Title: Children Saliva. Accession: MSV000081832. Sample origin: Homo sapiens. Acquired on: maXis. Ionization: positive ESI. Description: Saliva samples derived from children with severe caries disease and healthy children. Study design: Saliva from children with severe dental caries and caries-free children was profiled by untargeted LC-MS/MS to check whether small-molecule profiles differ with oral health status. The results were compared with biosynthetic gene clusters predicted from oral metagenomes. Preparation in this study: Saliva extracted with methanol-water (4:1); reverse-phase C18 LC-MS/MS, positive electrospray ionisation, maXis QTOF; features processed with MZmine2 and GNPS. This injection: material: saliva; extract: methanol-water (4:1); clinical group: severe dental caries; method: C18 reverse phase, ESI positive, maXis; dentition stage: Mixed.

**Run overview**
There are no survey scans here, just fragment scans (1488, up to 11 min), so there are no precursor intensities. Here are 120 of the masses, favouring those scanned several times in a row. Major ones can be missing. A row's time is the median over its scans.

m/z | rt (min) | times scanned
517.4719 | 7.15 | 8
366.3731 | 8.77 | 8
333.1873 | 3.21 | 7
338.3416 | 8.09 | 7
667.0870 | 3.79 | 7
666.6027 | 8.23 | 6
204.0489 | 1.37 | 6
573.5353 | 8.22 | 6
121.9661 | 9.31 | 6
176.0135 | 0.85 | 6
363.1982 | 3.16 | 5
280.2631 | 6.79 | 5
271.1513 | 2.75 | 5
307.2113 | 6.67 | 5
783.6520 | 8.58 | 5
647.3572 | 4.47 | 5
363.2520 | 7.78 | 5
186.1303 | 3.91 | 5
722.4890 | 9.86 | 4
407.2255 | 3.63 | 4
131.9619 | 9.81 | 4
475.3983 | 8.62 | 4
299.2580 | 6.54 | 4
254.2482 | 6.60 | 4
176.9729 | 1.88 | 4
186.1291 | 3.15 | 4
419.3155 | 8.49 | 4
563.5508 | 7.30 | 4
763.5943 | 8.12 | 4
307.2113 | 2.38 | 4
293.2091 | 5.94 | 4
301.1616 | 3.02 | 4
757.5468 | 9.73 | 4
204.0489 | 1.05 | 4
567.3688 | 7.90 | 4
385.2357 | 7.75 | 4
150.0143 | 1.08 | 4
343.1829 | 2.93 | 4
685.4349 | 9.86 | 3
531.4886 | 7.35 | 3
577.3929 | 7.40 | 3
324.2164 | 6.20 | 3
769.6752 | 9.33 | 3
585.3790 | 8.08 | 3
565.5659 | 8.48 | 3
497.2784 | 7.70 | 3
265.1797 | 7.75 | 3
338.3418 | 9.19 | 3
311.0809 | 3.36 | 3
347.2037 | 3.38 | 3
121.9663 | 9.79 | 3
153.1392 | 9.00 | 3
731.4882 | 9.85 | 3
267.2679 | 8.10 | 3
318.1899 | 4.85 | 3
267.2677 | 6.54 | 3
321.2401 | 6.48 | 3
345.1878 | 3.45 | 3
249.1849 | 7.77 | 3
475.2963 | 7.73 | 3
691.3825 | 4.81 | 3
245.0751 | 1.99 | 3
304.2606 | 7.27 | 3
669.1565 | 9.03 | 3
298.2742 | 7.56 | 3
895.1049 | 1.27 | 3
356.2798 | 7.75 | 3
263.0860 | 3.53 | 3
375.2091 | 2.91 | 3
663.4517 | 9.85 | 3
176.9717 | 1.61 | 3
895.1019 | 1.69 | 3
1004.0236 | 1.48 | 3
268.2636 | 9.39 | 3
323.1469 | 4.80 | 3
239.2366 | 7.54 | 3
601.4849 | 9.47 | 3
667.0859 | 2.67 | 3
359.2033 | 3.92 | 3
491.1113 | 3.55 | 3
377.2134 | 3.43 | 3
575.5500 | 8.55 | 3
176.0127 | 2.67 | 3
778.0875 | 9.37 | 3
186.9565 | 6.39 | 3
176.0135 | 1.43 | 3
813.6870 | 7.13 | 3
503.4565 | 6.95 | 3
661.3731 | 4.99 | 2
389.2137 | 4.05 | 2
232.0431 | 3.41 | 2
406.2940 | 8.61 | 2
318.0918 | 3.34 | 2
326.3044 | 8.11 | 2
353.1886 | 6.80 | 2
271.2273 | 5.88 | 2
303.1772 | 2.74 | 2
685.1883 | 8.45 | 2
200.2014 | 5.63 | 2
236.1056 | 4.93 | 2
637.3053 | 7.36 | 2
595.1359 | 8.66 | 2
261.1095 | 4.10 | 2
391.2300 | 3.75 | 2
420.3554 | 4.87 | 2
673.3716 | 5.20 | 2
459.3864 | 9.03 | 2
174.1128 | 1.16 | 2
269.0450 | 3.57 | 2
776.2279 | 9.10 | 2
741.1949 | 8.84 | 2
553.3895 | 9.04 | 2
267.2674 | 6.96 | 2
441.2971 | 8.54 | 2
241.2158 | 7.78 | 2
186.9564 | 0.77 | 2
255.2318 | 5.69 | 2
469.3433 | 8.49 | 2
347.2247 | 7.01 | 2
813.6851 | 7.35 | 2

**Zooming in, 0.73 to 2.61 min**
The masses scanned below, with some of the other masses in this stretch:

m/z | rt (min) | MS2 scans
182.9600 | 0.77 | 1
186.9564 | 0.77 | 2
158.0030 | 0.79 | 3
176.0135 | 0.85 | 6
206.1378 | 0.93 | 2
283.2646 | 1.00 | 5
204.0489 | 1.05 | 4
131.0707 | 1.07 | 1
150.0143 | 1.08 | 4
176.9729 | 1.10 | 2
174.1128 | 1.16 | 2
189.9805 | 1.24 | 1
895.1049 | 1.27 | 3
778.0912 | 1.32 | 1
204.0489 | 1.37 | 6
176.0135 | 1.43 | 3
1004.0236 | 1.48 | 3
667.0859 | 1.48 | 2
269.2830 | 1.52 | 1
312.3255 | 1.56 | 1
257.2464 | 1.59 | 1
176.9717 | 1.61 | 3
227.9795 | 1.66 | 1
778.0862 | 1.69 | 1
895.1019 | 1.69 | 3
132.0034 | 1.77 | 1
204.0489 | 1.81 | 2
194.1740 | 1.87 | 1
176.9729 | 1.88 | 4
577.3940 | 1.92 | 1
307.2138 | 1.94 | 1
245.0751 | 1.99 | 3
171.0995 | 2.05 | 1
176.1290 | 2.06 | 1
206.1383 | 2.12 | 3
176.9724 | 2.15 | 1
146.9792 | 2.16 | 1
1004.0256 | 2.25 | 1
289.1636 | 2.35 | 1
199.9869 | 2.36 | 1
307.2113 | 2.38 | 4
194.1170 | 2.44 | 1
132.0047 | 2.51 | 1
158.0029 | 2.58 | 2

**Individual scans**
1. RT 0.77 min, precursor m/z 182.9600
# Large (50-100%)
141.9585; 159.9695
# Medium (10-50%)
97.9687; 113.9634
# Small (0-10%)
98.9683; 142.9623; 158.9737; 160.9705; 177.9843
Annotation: Reads as inorganic or metal-containing ion.

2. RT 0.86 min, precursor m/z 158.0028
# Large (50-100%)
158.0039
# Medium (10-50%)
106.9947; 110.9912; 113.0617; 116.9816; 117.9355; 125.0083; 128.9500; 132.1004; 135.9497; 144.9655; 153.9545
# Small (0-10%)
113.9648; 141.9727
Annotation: Reads as inorganic or metal-containing ion. A better scan would help confirm this.

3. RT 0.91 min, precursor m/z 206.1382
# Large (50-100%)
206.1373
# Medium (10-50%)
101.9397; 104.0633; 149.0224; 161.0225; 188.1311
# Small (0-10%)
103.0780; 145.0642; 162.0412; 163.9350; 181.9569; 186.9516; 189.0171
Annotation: Tentative composition C9H20NO4+. A better scan would help confirm this.

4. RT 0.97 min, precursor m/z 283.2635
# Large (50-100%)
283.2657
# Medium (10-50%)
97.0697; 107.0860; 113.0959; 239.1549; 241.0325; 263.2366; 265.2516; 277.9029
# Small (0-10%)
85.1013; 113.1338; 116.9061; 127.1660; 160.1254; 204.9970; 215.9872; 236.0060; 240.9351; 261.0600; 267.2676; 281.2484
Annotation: Losses from the precursor: H2O to 265.2516. By mass alone: 85.1013 C6H13+. No confident formula. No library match.

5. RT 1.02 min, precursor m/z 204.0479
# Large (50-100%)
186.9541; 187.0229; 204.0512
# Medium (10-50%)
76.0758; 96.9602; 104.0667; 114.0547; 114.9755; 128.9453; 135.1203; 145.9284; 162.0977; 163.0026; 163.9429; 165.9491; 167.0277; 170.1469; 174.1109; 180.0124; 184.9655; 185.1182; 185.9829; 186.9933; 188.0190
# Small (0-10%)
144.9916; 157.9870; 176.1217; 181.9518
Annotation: By mass alone: 76.0758 C3H10NO+. No confident formula. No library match.

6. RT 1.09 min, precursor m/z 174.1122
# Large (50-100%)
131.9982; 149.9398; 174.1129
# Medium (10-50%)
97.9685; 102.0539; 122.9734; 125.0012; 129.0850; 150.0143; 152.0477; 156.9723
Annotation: Tentative composition C8H16NO3+. A better scan would help confirm this. Some main peaks are unassigned, so the spectrum may be mixed.

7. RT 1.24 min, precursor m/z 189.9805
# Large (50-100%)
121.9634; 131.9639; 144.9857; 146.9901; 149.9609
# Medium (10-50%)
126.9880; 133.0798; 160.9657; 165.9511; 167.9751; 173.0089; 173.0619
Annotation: Reads as inorganic or metal-containing ion. A better scan would help confirm this.

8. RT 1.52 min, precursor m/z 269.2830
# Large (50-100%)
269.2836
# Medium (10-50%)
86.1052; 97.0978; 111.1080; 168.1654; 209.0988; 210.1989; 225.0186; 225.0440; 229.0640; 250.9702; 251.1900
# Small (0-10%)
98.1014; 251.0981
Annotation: Tentative composition C18H37O+. A better scan would help confirm this. Some main peaks are unassigned, so the spectrum may be mixed.

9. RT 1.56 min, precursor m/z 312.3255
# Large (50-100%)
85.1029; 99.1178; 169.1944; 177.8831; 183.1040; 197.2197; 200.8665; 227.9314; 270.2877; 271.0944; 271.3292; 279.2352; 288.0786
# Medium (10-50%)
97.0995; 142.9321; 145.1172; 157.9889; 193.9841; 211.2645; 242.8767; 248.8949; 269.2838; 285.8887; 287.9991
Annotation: By mass alone: 169.1944 C12H25+, 99.1178 C7H15+. No confident formula. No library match.

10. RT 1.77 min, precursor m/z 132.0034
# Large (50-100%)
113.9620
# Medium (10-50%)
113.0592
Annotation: Reads as inorganic or metal-containing ion.

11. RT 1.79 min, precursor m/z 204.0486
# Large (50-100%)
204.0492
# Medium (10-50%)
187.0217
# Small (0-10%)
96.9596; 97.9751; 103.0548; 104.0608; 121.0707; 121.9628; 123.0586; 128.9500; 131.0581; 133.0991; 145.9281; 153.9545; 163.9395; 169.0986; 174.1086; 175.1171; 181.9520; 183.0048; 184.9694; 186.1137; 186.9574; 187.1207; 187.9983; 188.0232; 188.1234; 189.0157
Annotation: Tentative composition C8H11FNO2S+.
Peaks: m/z 204.0492 precursor; m/z 187.0217 C8H8FO2S+

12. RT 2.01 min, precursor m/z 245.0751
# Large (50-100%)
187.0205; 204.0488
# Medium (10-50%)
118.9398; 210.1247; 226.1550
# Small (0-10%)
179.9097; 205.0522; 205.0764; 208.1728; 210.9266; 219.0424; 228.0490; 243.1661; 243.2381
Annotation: Tentative composition C10H14FN2O2S+. Another ion of the same compound would help confirm this.

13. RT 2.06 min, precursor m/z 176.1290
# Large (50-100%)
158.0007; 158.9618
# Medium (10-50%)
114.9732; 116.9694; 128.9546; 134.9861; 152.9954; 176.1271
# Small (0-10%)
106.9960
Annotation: Tentative composition C8H18NO3+. Possibly formed in the source. Some main peaks are unassigned, so the spectrum may be mixed.

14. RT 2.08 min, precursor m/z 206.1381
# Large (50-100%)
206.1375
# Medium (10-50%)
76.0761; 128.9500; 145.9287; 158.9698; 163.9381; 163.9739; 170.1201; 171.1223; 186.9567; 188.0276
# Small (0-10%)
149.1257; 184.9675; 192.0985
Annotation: The ion is C9H20NO4+. A better scan would help confirm this.

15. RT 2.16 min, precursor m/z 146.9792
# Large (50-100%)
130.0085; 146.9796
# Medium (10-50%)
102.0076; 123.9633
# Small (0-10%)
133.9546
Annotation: Reads as inorganic or metal-containing ion. A better scan would help confirm this.

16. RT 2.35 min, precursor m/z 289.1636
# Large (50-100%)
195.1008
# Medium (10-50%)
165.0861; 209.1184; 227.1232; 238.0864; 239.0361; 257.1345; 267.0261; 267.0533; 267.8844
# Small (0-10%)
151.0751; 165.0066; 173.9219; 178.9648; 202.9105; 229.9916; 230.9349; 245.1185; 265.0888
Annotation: Likely COCN(CO)c1nc(N)nc(N(COC)COC)n1 (C10H20N6O4, [M+H]+).
Possible structures for C10H20N6O4 [M+H]+ (probability): COCN(CO)c1nc(N)nc(N(COC)COC)n1 (72%); none of these (28%)
Peaks: m/z 257.1345 C9H17N6O3+; m/z 195.1008 C9H13N3O2+•; m/z 165.0861 C5H13N2O4+

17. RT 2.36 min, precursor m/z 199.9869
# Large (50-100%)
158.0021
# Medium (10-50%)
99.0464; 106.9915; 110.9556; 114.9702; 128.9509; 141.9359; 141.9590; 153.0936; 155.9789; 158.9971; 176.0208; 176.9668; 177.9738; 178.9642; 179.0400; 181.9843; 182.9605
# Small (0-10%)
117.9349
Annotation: Reads as inorganic or metal-containing ion. A better scan would help confirm this.

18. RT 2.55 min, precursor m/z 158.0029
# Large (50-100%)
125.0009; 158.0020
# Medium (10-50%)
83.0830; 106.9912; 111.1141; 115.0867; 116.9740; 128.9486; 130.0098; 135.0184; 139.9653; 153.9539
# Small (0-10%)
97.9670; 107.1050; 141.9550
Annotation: Reads as inorganic or metal-containing ion. A better scan would help confirm this.

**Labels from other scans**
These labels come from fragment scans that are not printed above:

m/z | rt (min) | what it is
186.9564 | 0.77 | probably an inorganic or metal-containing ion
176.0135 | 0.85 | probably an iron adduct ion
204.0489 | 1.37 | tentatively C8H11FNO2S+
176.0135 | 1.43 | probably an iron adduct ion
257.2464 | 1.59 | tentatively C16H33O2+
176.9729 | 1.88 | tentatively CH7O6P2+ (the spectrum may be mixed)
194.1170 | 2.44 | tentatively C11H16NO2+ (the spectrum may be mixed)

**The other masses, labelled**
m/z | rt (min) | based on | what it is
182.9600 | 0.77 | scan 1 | probably an inorganic or metal-containing ion
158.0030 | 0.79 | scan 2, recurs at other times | probably an inorganic or metal-containing ion (perhaps background, or a peak's tail)
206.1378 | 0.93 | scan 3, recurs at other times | tentatively C9H20NO4+ (perhaps background, or a peak's tail)
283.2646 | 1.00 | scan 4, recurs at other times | unknown (perhaps background, or a peak's tail)
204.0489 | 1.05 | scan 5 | unknown
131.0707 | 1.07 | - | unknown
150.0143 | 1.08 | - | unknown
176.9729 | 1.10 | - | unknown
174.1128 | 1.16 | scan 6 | tentatively C8H16NO3+ (the spectrum may be mixed)
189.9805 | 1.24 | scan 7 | probably an inorganic or metal-containing ion
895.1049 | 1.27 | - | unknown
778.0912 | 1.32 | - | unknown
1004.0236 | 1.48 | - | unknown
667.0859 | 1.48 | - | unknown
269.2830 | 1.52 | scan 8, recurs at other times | tentatively C18H37O+ (the spectrum may be mixed) (perhaps background, or a peak's tail)
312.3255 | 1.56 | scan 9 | unknown
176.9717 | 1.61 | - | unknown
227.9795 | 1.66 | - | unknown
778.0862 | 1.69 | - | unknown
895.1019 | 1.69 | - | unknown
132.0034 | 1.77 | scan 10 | probably an inorganic or metal-containing ion
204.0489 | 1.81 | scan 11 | tentatively C8H11FNO2S+
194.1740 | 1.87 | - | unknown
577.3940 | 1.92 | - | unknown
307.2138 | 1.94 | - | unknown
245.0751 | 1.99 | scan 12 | tentatively C10H14FN2O2S+
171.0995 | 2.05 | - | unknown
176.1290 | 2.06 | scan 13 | tentatively C8H18NO3+ (the spectrum may be mixed)
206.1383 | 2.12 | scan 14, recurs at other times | probably C9H20NO4+ (perhaps background, or a peak's tail)
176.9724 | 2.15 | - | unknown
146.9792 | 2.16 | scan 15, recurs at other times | probably an inorganic or metal-containing ion (perhaps background, or a peak's tail)
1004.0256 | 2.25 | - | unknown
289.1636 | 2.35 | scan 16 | likely COCN(CO)c1nc(N)nc(N(COC)COC)n1, C10H20N6O4 [M+H]+, usually a lab contaminant
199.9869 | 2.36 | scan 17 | probably an inorganic or metal-containing ion
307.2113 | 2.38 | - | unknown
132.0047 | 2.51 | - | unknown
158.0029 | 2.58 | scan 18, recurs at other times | probably an inorganic or metal-containing ion (perhaps background, or a peak's tail)